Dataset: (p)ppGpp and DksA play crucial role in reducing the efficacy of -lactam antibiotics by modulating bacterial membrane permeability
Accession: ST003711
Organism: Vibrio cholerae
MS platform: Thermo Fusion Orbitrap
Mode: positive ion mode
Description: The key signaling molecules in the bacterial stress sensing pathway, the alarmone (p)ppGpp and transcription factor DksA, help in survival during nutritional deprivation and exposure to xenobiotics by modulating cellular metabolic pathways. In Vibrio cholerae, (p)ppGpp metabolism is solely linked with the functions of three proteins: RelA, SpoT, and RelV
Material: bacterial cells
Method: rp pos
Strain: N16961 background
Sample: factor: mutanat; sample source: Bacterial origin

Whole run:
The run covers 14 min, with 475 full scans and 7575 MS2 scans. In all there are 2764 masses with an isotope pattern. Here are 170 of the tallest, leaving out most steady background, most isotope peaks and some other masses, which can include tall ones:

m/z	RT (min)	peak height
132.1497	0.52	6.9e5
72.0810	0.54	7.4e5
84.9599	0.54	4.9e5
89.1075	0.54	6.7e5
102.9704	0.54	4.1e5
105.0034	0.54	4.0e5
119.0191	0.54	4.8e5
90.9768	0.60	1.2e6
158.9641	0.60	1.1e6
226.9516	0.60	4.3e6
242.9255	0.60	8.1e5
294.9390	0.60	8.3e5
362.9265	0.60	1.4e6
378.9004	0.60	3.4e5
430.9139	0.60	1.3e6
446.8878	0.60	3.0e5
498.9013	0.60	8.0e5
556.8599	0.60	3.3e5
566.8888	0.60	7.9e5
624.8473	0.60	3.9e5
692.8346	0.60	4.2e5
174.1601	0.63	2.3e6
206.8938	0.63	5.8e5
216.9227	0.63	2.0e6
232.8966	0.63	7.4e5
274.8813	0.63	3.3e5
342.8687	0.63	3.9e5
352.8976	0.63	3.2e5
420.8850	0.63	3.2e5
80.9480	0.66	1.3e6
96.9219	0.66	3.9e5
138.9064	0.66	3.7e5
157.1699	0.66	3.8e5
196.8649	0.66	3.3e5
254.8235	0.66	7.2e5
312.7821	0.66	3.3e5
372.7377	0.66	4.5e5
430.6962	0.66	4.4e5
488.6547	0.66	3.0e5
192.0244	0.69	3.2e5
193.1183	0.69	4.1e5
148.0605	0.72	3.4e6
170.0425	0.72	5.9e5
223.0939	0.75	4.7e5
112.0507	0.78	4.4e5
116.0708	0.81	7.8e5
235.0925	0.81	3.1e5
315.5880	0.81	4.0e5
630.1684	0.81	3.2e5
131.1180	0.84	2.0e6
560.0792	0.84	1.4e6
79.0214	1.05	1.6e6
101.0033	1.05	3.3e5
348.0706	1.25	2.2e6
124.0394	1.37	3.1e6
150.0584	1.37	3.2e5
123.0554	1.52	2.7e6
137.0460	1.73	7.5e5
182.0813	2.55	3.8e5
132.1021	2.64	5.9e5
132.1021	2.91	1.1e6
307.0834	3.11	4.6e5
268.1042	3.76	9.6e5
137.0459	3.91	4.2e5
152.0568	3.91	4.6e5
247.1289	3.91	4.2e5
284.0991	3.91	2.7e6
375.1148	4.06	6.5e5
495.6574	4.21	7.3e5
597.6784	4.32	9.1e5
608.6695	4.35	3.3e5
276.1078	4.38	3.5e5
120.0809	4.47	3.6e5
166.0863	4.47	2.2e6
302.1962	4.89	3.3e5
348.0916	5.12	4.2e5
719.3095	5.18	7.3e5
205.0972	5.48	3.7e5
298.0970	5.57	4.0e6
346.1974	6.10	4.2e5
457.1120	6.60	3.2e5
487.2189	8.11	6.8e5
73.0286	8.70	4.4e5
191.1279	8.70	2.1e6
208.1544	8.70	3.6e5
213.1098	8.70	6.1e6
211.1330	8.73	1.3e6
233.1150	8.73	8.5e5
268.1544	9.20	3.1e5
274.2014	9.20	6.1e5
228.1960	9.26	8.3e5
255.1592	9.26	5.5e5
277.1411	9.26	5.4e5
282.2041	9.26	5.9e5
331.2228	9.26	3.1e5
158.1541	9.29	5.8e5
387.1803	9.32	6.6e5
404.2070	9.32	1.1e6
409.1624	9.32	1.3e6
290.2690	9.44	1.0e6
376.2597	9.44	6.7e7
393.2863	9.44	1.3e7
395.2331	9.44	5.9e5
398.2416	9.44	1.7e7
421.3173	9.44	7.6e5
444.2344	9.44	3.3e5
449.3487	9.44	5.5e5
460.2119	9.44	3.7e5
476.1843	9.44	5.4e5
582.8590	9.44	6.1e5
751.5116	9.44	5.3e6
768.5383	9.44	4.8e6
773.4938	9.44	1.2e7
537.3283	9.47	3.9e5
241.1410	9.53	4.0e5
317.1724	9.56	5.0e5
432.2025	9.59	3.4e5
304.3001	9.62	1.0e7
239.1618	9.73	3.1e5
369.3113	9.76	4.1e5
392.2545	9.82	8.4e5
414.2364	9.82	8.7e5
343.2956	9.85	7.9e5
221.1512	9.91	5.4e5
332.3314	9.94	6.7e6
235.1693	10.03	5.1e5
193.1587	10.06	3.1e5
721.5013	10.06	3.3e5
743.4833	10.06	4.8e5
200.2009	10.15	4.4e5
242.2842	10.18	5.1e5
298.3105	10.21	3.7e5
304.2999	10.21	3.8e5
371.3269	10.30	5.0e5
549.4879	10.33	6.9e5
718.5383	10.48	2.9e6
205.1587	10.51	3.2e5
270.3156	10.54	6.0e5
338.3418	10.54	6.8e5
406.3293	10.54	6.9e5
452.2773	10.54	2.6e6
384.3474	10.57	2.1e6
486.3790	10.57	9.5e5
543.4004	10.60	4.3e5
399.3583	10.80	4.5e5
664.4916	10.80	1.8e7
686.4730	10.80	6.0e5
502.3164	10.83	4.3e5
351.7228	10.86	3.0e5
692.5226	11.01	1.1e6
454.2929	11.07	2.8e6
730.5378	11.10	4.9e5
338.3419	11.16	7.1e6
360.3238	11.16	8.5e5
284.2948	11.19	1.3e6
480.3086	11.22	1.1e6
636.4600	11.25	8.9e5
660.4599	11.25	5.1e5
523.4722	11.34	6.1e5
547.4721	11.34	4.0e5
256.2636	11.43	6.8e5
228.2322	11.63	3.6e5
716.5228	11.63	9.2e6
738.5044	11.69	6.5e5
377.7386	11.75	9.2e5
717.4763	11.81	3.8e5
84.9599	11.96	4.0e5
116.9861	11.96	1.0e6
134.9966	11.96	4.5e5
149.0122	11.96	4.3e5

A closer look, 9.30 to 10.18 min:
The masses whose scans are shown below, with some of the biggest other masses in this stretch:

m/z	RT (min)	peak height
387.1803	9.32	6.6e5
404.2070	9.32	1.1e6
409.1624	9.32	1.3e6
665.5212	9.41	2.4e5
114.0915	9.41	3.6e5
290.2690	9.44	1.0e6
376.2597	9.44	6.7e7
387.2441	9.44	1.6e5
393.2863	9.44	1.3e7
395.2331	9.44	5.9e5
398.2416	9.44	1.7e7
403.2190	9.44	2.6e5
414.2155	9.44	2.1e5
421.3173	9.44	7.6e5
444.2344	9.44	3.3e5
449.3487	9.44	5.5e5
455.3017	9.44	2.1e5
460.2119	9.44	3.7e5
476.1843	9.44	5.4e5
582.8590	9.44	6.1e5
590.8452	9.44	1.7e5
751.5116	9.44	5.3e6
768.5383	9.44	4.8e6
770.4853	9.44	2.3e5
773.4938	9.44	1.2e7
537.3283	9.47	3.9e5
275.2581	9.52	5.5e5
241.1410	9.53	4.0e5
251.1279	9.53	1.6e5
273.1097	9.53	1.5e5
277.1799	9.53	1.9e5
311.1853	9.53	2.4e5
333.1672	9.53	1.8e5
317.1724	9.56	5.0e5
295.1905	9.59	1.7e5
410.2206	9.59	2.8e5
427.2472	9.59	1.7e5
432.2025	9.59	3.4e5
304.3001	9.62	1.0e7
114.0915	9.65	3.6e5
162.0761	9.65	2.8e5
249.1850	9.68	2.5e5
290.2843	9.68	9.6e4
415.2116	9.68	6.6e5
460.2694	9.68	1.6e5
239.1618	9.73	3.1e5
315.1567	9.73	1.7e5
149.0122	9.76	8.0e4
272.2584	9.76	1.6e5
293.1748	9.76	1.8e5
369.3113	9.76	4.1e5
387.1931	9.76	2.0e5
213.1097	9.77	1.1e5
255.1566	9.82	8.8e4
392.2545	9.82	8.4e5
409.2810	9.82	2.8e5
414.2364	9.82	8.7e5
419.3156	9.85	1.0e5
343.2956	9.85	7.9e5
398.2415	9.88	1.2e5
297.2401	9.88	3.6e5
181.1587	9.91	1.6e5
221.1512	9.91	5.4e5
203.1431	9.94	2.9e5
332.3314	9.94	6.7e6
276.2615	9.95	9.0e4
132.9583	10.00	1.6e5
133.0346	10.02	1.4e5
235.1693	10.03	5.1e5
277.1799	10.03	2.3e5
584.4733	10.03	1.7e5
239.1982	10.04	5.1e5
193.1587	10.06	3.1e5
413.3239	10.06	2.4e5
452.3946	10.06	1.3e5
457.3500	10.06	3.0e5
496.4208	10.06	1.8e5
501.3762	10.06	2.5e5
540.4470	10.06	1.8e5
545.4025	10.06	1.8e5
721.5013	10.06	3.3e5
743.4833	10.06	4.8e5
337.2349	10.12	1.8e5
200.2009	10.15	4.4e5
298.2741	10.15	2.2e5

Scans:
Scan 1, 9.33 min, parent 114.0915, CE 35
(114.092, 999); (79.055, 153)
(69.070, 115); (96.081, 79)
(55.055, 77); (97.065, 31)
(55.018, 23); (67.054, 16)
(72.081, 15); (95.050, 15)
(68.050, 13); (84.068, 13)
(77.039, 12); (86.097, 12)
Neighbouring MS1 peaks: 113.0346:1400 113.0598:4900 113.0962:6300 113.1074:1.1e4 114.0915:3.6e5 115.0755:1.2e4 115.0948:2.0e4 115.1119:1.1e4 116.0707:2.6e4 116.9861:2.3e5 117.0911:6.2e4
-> Composition C6H12NO+; not identified further. (p = 1.00).
Peaks: 55.018: C3H3O+ (loss of C3H9N); 55.055: C4H7+ (loss of C2H5NO); 67.054: C5H7+ (loss of CH5NO); 68.050: C4H6N+ (loss of C2H6O); 69.070: C5H9+ (loss of CH3NO); 72.081: C4H10N+ (loss of C2H2O); 79.055: C6H7+ (loss of H2O + NH3); 86.097: C5H12N+ (loss of CO); 96.081: C6H10N+ (loss of H2O); 97.065: C6H9O+ (loss of NH3); 114.092: C6H12NO+ precursor

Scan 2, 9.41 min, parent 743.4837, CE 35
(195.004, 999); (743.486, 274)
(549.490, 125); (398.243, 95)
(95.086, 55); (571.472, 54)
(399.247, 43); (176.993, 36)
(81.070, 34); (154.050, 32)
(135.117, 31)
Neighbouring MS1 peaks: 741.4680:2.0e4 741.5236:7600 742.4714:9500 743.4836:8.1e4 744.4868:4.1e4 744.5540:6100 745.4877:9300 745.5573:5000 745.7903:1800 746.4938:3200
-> Likely formula C38H73O10P ([M+Na]+, ion C38H73NaO10P+). (p = 0.95). Class: Glycerophospholipids.
Peaks: 95.086: C7H11+; 195.004: C3H9NaO6P+; 549.490: C35H65O4+; 571.472: C35H64NaO4+; 743.486: C38H73NaO10P+ precursor

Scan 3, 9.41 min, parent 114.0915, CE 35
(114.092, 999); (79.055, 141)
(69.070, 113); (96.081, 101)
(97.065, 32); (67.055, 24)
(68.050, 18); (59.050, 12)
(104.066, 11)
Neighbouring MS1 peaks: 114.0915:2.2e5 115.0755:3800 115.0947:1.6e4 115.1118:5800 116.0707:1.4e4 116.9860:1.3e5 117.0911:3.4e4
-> Composition C6H12NO+; not identified further. (p = 1.00).
Peaks: 59.050: C3H7O+ (loss of C3H5N); 67.055: C5H7+ (loss of CH5NO); 68.050: C4H6N+ (loss of C2H6O); 69.070: C5H9+ (loss of CH3NO); 79.055: C6H7+ (loss of H2O + NH3); 96.081: C6H10N+ (loss of H2O); 97.065: C6H9O+ (loss of NH3); 114.092: C6H12NO+ precursor

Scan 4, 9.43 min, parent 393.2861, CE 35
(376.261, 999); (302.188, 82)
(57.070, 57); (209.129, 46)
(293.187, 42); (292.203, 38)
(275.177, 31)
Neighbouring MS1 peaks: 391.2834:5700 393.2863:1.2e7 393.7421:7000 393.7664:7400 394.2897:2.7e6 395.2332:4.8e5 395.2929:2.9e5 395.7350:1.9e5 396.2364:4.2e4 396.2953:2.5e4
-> [M+NH4]+ of C21H33N3O3; best candidate, uncertain: CC(C)(C)C(=O)Nc1cc(NC(=O)C(C)(C)C)cc(NC(=O)C(C)(C)C)c1. (p = 0.66). Class: Benzene and substituted derivatives.
Structure candidates for C21H33N3O3 [M+NH4]+, most likely first: CC(C)(C)C(=O)Nc1cc(NC(=O)C(C)(C)C)cc(NC(=O)C(C)(C)C)c1 (0.66); N-[3,5-bis(2-methylbutanoylamino)phenyl]-2-methylbutanamide, CCC(C)C(=O)Nc1cc(NC(=O)C(C)CC)cc(NC(=O)C(C)CC)c1 (0.05); something else (0.29)
Peaks: 57.070: C4H9+; 209.129: C11H17N2O2+; 293.187: C16H25N2O3+; 376.261: C21H34N3O3+ (loss of NH3)

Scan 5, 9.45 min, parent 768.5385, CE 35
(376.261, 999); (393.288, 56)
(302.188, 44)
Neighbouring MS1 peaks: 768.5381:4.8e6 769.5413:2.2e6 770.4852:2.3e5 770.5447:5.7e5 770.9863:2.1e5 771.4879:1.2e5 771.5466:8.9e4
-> Appears at about the same time as scan 4, and together they fit one molecule, C21H33N3O3, as [M+NH4]+ there and [2M+NH4]+ here. [2M+NH4]+ of C21H33N3O3; best candidate, uncertain: CC(C)(C)C(=O)Nc1cc(NC(=O)C(C)(C)C)cc(NC(=O)C(C)(C)C)c1. (p = 0.56). Class: Benzene and substituted derivatives. This ion alone may not settle the call.
Peaks: 302.188: C17H24N3O2+; 376.261: C21H34N3O3+; 393.288: C21H37N4O3+

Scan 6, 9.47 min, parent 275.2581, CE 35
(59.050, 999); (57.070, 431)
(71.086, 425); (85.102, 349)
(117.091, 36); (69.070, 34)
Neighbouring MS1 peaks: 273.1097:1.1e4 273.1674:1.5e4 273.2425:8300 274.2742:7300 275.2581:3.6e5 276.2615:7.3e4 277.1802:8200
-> Likely formula C16H34O3 ([M+H]+, ion C16H35O3+). (p = 0.99).
Structure candidates for C16H34O3 [M+H]+, most likely first: 1-(1-decoxypropan-2-yloxy)propan-2-ol, CCCCCCCCCCOCC(C)OCC(C)O (0.11); CC(C)CCCC(C)CCOCC(C)OCC(C)O (in silico) (0.08); something else (0.81)
Peaks: 57.070: C4H9+; 59.050: C3H7O+; 71.086: C5H11+; 85.102: C6H13+

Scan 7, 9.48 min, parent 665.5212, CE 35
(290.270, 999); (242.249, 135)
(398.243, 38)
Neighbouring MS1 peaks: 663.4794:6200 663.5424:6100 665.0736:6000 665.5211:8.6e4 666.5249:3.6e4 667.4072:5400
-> Tentative formulas, best first: C37H69N4O6+ 0.16.

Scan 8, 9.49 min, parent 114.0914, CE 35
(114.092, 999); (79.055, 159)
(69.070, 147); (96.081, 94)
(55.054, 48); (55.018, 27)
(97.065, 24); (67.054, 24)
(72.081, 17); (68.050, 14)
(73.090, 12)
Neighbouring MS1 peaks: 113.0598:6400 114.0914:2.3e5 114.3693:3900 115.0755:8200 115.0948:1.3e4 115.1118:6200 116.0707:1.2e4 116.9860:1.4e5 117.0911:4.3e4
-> Composition C6H12NO+; not identified further. (p = 1.00).
Peaks: 55.018: C3H3O+ (loss of C3H9N); 55.054: C4H7+ (loss of C2H5NO); 67.054: C5H7+ (loss of CH5NO); 68.050: C4H6N+ (loss of C2H6O); 69.070: C5H9+ (loss of CH3NO); 72.081: C4H10N+ (loss of C2H2O); 79.055: C6H7+ (loss of H2O + NH3); 96.081: C6H10N+ (loss of H2O); 97.065: C6H9O+ (loss of NH3); 114.092: C6H12NO+ precursor

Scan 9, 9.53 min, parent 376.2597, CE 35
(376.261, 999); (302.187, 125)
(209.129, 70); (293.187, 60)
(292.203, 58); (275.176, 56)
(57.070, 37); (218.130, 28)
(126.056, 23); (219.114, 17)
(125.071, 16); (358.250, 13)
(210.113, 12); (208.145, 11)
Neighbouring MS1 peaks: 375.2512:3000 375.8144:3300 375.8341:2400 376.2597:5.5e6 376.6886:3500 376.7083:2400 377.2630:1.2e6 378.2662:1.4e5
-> Appears at about the same time as scan 4, and together they fit one molecule, C21H33N3O3, as [M+NH4]+ there and [M+H]+ here. The ion is then C21H34N3O3+.
Peaks: 57.070: C4H9+; 125.071: C6H9N2O+; 126.056: C6H8NO2+; 208.145: C11H18N3O+; 209.129: C11H17N2O2+; 210.113: C11H16NO3+; 218.130: C12H16N3O+; 219.114: C12H15N2O2+; 275.176: C16H23N2O2+; 292.203: C16H26N3O2+ (loss of C5H8O); 293.187: C16H25N2O3+ (loss of C5H9N); 302.187: C17H24N3O2+ (loss of C4H10O); 358.250: C21H32N3O2+ (loss of H2O); 376.261: C21H34N3O3+ precursor

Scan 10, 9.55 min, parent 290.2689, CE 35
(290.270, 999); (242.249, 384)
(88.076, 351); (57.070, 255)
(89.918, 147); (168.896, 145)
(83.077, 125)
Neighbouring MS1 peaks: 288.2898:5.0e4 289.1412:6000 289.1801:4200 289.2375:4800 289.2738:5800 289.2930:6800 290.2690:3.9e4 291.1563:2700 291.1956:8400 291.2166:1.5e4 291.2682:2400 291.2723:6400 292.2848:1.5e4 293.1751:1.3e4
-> Composition C16H36NO3+; not identified further. (p = 0.96).
Structure candidates for C16H36NO3 [M]+, most likely first: dodecyl-hydroxy-bis(2-hydroxyethyl)azanium, CCCCCCCCCCCC[N+](O)(CCO)CCO (0.15); CCCCCCCCCCCC[N+](CO)(CO)CCO (in silico) (0.04); something else (0.81)
Peaks: 57.070: C4H9+; 88.076: C4H10NO+; 242.249: C15H32NO+ (loss of CH4O2); 290.270: C16H36NO3+ precursor

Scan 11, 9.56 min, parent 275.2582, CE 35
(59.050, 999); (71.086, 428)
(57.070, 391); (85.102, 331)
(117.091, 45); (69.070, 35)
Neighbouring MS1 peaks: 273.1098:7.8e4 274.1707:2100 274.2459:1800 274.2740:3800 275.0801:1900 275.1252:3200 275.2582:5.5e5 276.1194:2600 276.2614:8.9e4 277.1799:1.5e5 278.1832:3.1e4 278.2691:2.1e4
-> Likely formula C16H34O3 ([M+H]+, ion C16H35O3+). (p = 0.99).
Structure candidates for C16H34O3 [M+H]+, most likely first: 1-(1-decoxypropan-2-yloxy)propan-2-ol, CCCCCCCCCCOCC(C)OCC(C)O (0.11); CC(C)CCCC(C)CCOCC(C)OCC(C)O (in silico) (0.08); something else (0.81)
Peaks: 57.070: C4H9+; 59.050: C3H7O+; 71.086: C5H11+; 85.102: C6H13+; 117.091: C6H13O2+

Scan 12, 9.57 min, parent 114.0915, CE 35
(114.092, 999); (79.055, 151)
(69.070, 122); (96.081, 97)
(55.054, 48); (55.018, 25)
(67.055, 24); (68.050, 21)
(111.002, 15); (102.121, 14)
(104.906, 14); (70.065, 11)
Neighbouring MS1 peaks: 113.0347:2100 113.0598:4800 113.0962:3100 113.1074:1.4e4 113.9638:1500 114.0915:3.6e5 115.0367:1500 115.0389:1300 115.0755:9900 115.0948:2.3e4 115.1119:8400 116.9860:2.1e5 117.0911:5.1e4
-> Composition C6H12NO+; not identified further. (p = 1.00).
Peaks: 55.018: C3H3O+ (loss of C3H9N); 55.054: C4H7+ (loss of C2H5NO); 67.055: C5H7+ (loss of CH5NO); 68.050: C4H6N+ (loss of C2H6O); 69.070: C5H9+ (loss of CH3NO); 70.065: C4H8N+ (loss of C2H4O); 79.055: C6H7+ (loss of H2O + NH3); 96.081: C6H10N+ (loss of H2O); 114.092: C6H12NO+ precursor

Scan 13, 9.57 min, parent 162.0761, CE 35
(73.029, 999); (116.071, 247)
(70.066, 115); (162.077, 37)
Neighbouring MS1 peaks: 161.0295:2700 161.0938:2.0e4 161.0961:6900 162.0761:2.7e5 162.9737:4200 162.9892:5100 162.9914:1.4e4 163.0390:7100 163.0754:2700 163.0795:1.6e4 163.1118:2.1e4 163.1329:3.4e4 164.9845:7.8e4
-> Composition C6H12NO4+; not identified further. (p = 0.99).
Peaks: 70.066: C4H8N+ (loss of C2H4O4); 73.029: C3H5O2+ (loss of C3H7NO2); 116.071: C5H10NO2+ (loss of CH2O2); 162.077: C6H12NO4+ precursor

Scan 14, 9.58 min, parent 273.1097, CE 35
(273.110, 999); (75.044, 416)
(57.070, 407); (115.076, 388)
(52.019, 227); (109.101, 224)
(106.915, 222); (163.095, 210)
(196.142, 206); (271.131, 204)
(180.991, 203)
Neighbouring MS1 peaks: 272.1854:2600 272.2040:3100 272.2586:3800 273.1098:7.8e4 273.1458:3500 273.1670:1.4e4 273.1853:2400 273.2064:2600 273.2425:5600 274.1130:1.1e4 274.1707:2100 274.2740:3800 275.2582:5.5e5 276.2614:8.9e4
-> Likely formula C14H18O4 ([M+Na]+, ion C14H18NaO4+). This ion alone may not settle the call. (p = 0.91).
Peaks: 57.070: C4H9+; 75.044: C3H7O2+; 109.101: C8H13+; 115.076: C6H11O2+; 273.110: C14H18NaO4+ precursor

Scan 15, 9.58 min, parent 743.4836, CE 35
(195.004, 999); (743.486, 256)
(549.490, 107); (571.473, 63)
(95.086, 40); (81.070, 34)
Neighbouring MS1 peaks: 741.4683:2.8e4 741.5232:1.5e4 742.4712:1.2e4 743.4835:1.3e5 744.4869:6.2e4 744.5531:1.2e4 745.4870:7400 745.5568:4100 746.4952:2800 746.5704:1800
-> Likely formula C38H73O10P ([M+Na]+, ion C38H73NaO10P+). (p = 0.99). Class: Glycerophospholipids.
Peaks: 95.086: C7H11+; 195.004: C3H9NaO6P+; 743.486: C38H73NaO10P+ precursor

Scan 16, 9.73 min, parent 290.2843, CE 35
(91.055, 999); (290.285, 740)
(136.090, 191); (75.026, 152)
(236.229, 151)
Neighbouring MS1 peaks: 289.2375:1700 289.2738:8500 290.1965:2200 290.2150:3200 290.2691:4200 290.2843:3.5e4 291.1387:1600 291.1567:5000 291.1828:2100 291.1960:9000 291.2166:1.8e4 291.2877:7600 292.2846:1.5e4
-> Composition C20H36N+; not identified further. (p = 0.98). Class: Benzene and substituted derivatives.
Structure candidates, most likely first: N-benzyl-11-methyldodecan-1-amine, CC(C)CCCCCCCCCCNCc1ccccc1 as [M+H]+ (0.12); benzyl-dimethyl-undecylazanium, CCCCCCCCCCC[N+](C)(C)Cc1ccccc1 as [M]+ (0.10); 14-phenyltetradecan-1-amine, NCCCCCCCCCCCCCCc1ccccc1 as [M+H]+ (0.07); N-benzyltridecan-1-amine, CCCCCCCCCCCCCNCc1ccccc1 as [M+H]+ (in silico) (0.06); N-benzyl-N-methyldodecan-1-amine, CCCCCCCCCCCCN(C)Cc1ccccc1 as [M+H]+ (0.06); something else (0.59)
Peaks: 91.055: C7H7+; 290.285: C20H36N+ precursor

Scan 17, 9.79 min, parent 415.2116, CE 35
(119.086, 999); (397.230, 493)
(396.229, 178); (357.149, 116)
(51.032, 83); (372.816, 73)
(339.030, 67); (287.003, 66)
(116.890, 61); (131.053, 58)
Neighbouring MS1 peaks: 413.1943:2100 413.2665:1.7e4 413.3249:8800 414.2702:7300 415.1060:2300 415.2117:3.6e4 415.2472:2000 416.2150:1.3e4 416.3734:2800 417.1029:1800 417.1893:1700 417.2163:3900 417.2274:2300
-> Tentative composition C24H31O6+. (p = 0.71).
Structure candidates, most likely first: Schizandrin, COc1cc2c(c(OC)c1OC)-c1c(cc(OC)c(OC)c1OC)CC(C)(O)C(C)C2 as [M+H-H2O]+ (0.30); Dimethyldibenzylidene sorbitol, Cc1ccc(C2OC3COC(c4ccc(C)c(C)c4)OC3C(C(O)CO)O2)cc1C as [M+H]+ (0.07); something else (0.63)
Peaks: 119.086: C9H11+

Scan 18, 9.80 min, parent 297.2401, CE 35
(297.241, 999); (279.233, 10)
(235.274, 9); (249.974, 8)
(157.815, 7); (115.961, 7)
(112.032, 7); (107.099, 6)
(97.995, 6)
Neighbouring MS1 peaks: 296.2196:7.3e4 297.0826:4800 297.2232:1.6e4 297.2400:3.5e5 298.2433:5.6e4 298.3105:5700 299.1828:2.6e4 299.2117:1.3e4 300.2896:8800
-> Composition C16H34NaO3+; not identified further. This ion alone may not settle the call.

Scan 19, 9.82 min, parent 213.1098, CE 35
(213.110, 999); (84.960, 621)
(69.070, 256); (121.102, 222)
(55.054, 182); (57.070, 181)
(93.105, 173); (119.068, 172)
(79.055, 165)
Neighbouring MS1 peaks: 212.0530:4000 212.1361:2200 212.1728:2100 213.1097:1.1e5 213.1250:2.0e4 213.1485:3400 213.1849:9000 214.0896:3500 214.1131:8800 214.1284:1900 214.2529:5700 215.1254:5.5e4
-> Likely formula C9H18O4 ([M+Na]+, ion C9H18NaO4+). This ion alone may not settle the call. (p = 0.88).
Peaks: 55.054: C4H7+; 57.070: C4H9+; 69.070: C5H9+; 79.055: C6H7+; 121.102: C9H13+; 213.110: C9H18NaO4+ precursor

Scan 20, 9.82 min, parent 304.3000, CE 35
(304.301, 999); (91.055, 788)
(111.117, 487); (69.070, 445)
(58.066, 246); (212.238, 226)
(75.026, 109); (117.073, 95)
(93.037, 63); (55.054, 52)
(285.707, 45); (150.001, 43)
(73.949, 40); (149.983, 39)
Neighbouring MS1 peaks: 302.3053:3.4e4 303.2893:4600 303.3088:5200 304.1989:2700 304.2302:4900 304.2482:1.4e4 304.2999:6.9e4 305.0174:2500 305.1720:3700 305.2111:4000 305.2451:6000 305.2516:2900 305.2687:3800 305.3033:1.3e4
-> Composition C21H38N+; not identified further. This scan alone may not settle the call. (p = 0.96).
Peaks: 55.054: C4H7+; 58.066: C3H8N+; 69.070: C5H9+; 91.055: C7H7+; 111.117: C8H15+; 212.238: C14H30N+ (loss of C7H8); 304.301: C21H38N+ precursor

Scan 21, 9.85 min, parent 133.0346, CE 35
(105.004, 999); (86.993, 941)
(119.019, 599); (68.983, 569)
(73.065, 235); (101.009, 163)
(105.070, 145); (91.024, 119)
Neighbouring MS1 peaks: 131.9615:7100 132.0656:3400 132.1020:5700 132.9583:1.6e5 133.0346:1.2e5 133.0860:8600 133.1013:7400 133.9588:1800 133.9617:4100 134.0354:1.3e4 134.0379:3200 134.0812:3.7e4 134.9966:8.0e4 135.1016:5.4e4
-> Probably not a sample metabolite as such: magnesium adduct ion, MgC3H9O4+. (p = 0.97) The spectrum may be mixed.

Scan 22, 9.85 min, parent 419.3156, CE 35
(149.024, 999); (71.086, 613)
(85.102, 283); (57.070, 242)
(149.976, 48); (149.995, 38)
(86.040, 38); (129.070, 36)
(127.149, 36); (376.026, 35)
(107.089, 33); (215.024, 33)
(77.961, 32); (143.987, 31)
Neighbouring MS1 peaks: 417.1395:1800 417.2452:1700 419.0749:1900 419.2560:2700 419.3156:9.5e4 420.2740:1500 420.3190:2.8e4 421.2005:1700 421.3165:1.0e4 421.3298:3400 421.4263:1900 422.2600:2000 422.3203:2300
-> Tentative formulas, best first: C26H43O4+ 0.90. If right, neutral C26H42O4, [M+H]+. If C26H43O4+: fragments: 149.024 C8H5O3+, 85.102 C6H13+, 71.086 C5H11+, 57.070 C4H9+.

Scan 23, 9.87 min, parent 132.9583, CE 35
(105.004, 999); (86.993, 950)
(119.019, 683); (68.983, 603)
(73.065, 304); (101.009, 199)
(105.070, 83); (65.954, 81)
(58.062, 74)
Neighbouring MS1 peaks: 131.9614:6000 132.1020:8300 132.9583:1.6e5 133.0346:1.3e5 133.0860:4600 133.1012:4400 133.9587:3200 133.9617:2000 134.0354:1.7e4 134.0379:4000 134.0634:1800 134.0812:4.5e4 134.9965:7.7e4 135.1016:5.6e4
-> Unassigned.

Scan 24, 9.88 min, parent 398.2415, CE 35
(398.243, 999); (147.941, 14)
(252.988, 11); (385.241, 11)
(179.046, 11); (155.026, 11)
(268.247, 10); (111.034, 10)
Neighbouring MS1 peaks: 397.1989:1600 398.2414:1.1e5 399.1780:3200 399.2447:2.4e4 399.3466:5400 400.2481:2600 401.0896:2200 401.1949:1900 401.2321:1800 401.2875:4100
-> Composition C21H33N3NaO3+; not identified further. This ion alone may not settle the call.

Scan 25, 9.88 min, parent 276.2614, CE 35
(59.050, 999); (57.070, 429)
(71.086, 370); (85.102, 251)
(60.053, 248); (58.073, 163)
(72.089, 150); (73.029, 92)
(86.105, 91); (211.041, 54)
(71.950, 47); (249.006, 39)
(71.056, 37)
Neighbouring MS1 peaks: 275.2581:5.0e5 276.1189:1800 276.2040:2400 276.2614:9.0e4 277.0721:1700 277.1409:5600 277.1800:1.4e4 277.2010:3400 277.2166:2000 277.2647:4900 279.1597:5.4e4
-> Likely formula C16H34O3 ([M+H]+, ion C16H35O3+). The selected precursor is its M+1 isotope peak. (p = 0.92)

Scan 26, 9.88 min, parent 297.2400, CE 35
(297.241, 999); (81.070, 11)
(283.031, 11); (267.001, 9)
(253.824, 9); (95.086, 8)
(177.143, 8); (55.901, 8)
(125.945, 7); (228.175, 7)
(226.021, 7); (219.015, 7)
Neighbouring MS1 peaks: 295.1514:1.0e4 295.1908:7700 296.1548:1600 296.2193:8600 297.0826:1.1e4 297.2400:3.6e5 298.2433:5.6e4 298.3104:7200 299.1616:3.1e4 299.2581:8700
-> Composition C16H34NaO3+; not identified further. This ion alone may not settle the call.

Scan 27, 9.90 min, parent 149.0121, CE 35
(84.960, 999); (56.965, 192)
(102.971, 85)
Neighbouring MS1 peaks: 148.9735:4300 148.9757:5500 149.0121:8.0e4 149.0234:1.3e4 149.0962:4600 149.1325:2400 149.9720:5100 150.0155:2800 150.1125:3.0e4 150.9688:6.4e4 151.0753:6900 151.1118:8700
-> Probably not a sample metabolite as such: calcium adduct ion, CaC3H9O4+. (p = 0.96)

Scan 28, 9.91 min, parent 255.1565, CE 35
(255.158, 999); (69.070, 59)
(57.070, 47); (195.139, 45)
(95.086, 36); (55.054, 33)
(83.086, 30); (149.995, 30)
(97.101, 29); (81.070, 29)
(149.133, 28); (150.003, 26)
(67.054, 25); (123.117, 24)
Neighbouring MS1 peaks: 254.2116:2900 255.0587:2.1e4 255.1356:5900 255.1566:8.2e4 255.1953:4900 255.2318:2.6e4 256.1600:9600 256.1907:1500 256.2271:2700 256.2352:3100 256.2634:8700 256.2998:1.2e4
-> Tentative composition C12H24NaO4+. This ion alone may not settle the call. (p = 0.84).
Peaks: 55.054: C4H7+; 57.070: C4H9+; 67.054: C5H7+; 69.070: C5H9+; 81.070: C6H9+; 83.086: C6H11+; 95.086: C7H11+; 97.101: C7H13+; 123.117: C9H15+; 149.133: C11H17+; 195.139: C12H19O2+; 255.158: C12H24NaO4+ precursor

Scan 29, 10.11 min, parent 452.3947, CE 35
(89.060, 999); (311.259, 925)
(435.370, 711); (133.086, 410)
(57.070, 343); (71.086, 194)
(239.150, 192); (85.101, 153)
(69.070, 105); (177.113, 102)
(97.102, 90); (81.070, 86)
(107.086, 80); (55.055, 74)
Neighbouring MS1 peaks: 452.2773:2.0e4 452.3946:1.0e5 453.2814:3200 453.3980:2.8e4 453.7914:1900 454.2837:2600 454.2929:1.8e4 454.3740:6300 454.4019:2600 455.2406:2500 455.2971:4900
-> Likely formula C24H50O6 ([M+NH4]+, ion C24H54NO6+). (p = 0.92). Class: Organooxygen compounds.
Structure candidates for C24H50O6 [M+NH4]+, most likely first: CCCCCCCCCCCCCCOCCOCCOCCOCCOCCO (0.54); something else (0.46)
Peaks: 55.055: C4H7+; 57.070: C4H9+; 69.070: C5H9+; 71.086: C5H11+; 81.070: C6H9+; 85.101: C6H13+; 97.102: C7H13+; 107.086: C8H11+; 239.150: C10H23O6+; 435.370: C24H51O6+ (loss of NH3)

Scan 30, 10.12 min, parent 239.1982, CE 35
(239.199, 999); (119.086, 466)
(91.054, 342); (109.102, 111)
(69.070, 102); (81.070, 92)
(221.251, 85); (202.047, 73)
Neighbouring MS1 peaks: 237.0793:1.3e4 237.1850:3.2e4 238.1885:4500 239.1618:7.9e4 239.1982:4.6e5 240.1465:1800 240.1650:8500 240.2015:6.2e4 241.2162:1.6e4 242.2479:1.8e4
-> Tentative formulas, best first: C13H28NaO2+ 0.10.

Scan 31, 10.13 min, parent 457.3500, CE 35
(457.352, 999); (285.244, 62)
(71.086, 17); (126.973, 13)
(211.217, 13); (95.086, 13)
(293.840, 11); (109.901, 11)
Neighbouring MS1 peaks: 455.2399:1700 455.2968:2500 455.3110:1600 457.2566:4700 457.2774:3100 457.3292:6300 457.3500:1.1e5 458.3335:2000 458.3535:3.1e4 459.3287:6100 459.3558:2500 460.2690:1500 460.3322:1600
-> Comes out with scan 29, and together they fit one molecule, C24H50O6, as [M+NH4]+ there and [M+Na]+ here. [M+Na]+ of C24H50O6; a weak lead is CCCCCCCCCCCCCCOCCOCCOCCOCCOCCO or something close to it. (p = 0.50). Class: Organooxygen compounds. This ion alone may not settle the call.
Peaks: 71.086: C5H11+; 95.086: C7H11+; 285.244: C17H33O3+; 457.352: C24H50NaO6+ precursor

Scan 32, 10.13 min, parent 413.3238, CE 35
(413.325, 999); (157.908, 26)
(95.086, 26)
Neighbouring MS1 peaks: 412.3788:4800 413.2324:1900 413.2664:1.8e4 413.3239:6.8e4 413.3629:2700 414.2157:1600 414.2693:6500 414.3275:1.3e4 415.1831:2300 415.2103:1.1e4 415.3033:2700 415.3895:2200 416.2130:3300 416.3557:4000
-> Composition C22H46NaO5+; not identified further. This ion alone may not settle the call.

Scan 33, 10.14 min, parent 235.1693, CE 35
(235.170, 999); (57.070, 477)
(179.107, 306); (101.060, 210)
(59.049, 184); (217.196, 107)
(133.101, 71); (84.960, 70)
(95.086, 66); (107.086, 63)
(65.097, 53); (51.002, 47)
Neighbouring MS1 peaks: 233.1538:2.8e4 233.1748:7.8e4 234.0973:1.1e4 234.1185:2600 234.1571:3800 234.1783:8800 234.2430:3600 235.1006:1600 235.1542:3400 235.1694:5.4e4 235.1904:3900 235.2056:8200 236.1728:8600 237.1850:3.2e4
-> [M+H]+ of C15H22O2, probably 3,5-Ditert-butyl-4-hydroxybenzaldehyde, CC(C)(C)c1cc(C=O)cc(C(C)(C)C)c1O. (p = 0.70).
Structure candidates for C15H22O2 [M+H]+, most likely first: 3,5-Ditert-butyl-4-hydroxybenzaldehyde, CC(C)(C)c1cc(C=O)cc(C(C)(C)C)c1O (0.70); 3,5-Di-tert-butylsalicylaldehyde, CC(C)(C)c1cc(C=O)c(O)c(C(C)(C)C)c1 (0.07); something else (0.23)
Peaks: 57.070: C4H9+ from *C(C)(C)C; 59.049: C3H7O+; 95.086: C7H11+; 101.060: C5H9O2+; 107.086: C8H11+; 133.101: C10H13+; 179.107: C11H15O2+ from *c1cc(C=O)cc(C(C)(C)C)c1O; 235.170: C15H23O2+ precursor

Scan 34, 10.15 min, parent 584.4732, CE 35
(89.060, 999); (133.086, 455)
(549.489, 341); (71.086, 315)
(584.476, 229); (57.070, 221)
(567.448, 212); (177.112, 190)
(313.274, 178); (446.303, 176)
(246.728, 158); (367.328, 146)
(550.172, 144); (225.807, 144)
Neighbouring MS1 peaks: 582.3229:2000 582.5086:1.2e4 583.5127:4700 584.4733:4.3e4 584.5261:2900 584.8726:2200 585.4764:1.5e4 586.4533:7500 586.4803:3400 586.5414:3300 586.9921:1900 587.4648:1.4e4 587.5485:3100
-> Likely formula C30H62O9 ([M+NH4]+, ion C30H66NO9+). (p = 0.71).
Structure candidates for C30H62O9 [M+NH4]+, most likely first: CCCCCCCCCCCCCCOCCOCCOCCOCCOCCOCCOCCOCCO (0.39); CCCCCCCOCCOCCOCCOCCOCCOCCOCCOCCOCCCCCCC (0.04); something else (0.57)
Peaks: 57.070: C4H9+; 71.086: C5H11+; 89.060: C4H9O2+; 133.086: C6H13O3+; 177.112: C8H17O4+; 567.448: C30H63O9+ (loss of NH3); 584.476: C30H66NO9+ precursor

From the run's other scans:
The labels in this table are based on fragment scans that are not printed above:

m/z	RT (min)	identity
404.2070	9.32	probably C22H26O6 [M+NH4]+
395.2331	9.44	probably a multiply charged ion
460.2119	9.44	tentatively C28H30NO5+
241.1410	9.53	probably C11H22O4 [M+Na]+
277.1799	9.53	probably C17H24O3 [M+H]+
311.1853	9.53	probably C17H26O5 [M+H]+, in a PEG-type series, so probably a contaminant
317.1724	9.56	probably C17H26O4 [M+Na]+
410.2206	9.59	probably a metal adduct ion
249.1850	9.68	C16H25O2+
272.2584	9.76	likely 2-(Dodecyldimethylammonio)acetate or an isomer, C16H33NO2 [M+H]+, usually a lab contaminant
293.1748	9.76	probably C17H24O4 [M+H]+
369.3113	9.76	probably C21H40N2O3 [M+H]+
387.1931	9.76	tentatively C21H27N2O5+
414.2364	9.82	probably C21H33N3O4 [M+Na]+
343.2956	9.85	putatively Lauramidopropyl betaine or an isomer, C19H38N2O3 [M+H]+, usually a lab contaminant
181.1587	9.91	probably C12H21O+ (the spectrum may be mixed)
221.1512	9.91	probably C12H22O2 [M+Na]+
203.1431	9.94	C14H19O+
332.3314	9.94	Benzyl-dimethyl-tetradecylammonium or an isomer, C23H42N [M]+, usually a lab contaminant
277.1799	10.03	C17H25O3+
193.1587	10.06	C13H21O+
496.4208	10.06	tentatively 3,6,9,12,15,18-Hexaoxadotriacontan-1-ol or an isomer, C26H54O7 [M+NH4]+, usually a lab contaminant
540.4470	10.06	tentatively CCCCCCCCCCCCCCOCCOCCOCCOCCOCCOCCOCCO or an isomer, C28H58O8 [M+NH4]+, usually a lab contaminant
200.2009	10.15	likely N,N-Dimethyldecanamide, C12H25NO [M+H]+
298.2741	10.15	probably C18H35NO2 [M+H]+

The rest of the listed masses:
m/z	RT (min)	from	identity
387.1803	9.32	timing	probably [M+H]+ of the molecule that gives 404.2070 (C22H26O6)
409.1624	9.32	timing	probably [M+Na]+ of the molecule that gives 404.2070 (C22H26O6)
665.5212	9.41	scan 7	unassigned
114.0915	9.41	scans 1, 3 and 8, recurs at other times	C6H12NO+ (perhaps background, or a peak's tail)
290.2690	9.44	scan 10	C16H36NO3+
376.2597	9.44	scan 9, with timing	probably [M+H]+ of the molecule that gives 393.2863 (C21H33N3O3), usually a lab contaminant
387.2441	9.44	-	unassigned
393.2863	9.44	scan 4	tentatively CC(C)(C)C(=O)Nc1cc(NC(=O)C(C)(C)C)cc(NC(=O)C(C)(C)C)c1, C21H33N3O3 [M+NH4]+, usually a lab contaminant
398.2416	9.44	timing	probably [M+Na]+ of the molecule that gives 393.2863 (C21H33N3O3), usually a lab contaminant
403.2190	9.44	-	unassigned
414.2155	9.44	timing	probably [M+K]+ of the molecule that gives 393.2863 (C21H33N3O3), usually a lab contaminant
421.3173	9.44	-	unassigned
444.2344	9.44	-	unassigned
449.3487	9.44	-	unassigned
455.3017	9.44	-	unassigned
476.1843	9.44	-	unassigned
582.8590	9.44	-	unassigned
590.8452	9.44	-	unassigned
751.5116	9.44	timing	probably [2M+H]+ of the molecule that gives 393.2863 (C21H33N3O3), usually a lab contaminant
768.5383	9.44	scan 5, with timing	probably [2M+NH4]+ of the molecule that gives 393.2863 (C21H33N3O3), usually a lab contaminant
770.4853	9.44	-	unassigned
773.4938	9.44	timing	probably [2M+Na]+ of the molecule that gives 393.2863 (C21H33N3O3), usually a lab contaminant
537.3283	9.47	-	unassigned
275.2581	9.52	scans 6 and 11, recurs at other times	probably C16H34O3 [M+H]+ (perhaps background, or a peak's tail)
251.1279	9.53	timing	probably [M+H]+ of the molecule that gives 273.1097 (C14H18O4)
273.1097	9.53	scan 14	probably C14H18O4 [M+Na]+
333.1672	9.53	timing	probably [M+Na]+ of the molecule that gives 311.1853 (C17H26O5), in a PEG-type series, so probably a contaminant
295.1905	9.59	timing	probably [M+H]+ of the molecule that gives 317.1724 (C17H26O4)
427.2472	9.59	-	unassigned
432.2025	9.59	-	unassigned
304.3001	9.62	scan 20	probably C21H38N+
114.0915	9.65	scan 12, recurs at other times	C6H12NO+ (perhaps background, or a peak's tail)
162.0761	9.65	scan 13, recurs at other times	C6H12NO4+ (perhaps background, or a peak's tail)
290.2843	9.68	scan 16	C20H36N+
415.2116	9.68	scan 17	tentatively C24H31O6+
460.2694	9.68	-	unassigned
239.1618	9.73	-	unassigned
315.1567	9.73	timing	probably [M+Na]+ of the molecule that gives 293.1748 (C17H24O4)
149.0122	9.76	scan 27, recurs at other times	probably a calcium adduct ion (perhaps background, or a peak's tail)
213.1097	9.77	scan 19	probably C9H18O4 [M+Na]+
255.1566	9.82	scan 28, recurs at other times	tentatively C12H24NaO4+ (perhaps background, or a peak's tail)
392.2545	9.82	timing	probably [M+H]+ of the molecule that gives 414.2364 (C21H33N3O4)
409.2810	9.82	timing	probably [M+NH4]+ of the molecule that gives 414.2364 (C21H33N3O4)
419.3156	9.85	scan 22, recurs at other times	unassigned (perhaps background, or a peak's tail)
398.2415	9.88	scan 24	probably C21H33N3NaO3+
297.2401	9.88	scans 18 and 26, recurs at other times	probably C16H34NaO3+ (perhaps background, or a peak's tail)
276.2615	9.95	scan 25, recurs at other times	perhaps an isotope peak of C16H35O3+ (perhaps background, or a peak's tail)
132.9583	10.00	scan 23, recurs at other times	unassigned (perhaps background, or a peak's tail)
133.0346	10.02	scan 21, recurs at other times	probably a magnesium adduct ion (perhaps background, or a peak's tail)
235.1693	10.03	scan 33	likely 3,5-Ditert-butyl-4-hydroxybenzaldehyde, C15H22O2 [M+H]+, usually a lab contaminant
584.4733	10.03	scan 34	probably C30H62O9 [M+NH4]+, in a PEG-type series, so probably a contaminant
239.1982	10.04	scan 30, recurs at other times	unassigned (perhaps background, or a peak's tail)
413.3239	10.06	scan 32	probably C22H46NaO5+, in a PEG-type series, so probably a contaminant
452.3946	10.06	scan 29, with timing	probably [M+NH4]+ of the molecule that gives 457.3500 (tentatively CCCCCCCCCCCCCCOCCOCCOCCOCCOCCO or an isomer), usually a lab contaminant
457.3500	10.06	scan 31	tentatively CCCCCCCCCCCCCCOCCOCCOCCOCCOCCO or an isomer, C24H50O6 [M+Na]+, usually a lab contaminant
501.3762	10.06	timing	probably [M+Na]+ of the molecule that gives 496.4208 (tentatively 3,6,9,12,15,18-Hexaoxadotriacontan-1-ol or an isomer), usually a lab contaminant
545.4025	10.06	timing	probably [M+Na]+ of the molecule that gives 540.4470 (tentatively CCCCCCCCCCCCCCOCCOCCOCCOCCOCCOCCOCCO or an isomer), usually a lab contaminant
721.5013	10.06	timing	probably [M+H]+ of the molecule that gives 743.4833 (C38H73O10P)
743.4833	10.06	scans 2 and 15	probably C38H73O10P [M+Na]+
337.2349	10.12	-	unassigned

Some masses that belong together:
- At 9.32 min, 3 masses probably come from one molecule, C22H26O6: 404.2070 [M+NH4]+, 387.1803 [M+H]+ and 409.1624 [M+Na]+.
- At 9.44 min, 7 masses probably come from one molecule, tentatively CC(C)(C)C(=O)Nc1cc(NC(=O)C(C)(C)C)cc(NC(=O)C(C)(C)C)c1 (C21H33N3O3), usually a lab contaminant: 393.2863 [M+NH4]+, 376.2597 [M+H]+, 398.2416 [M+Na]+, 414.2155 [M+K]+, 751.5116 [2M+H]+, 773.4938 [2M+Na]+ and 768.5383 [2M+NH4]+.
- At 9.53 min, 2 masses probably come from one molecule, C14H18O4: 273.1097 [M+Na]+ and 251.1279 [M+H]+.
- At 9.53 min, 2 masses probably come from one molecule, C17H26O5, in a PEG-type series, so probably a contaminant: 311.1853 [M+H]+ and 333.1672 [M+Na]+.
- At 9.56 min, 2 masses probably come from one molecule, C17H26O4: 317.1724 [M+Na]+ and 295.1905 [M+H]+.
- At 9.76 min, 2 masses probably come from one molecule, C17H24O4: 293.1748 [M+H]+ and 315.1567 [M+Na]+.
- At 9.82 min, 3 masses probably come from one molecule, C21H33N3O4: 414.2364 [M+Na]+, 392.2545 [M+H]+ and 409.2810 [M+NH4]+.
- At 10.06 min, 2 masses probably come from one molecule, tentatively CCCCCCCCCCCCCCOCCOCCOCCOCCOCCO or an isomer (C24H50O6), usually a lab contaminant: 457.3500 [M+Na]+ and 452.3946 [M+NH4]+.
- At 10.06 min, 2 masses probably come from one molecule, tentatively CCCCCCCCCCCCCCOCCOCCOCCOCCOCCOCCOCCO or an isomer (C28H58O8), usually a lab contaminant: 540.4470 [M+NH4]+ and 545.4025 [M+Na]+.
- At 10.06 min, 2 masses probably come from one molecule, tentatively 3,6,9,12,15,18-Hexaoxadotriacontan-1-ol or an isomer (C26H54O7), usually a lab contaminant: 496.4208 [M+NH4]+ and 501.3762 [M+Na]+.
- At 10.06 min, 2 masses probably come from one molecule, C38H73O10P: 743.4833 [M+Na]+ and 721.5013 [M+H]+.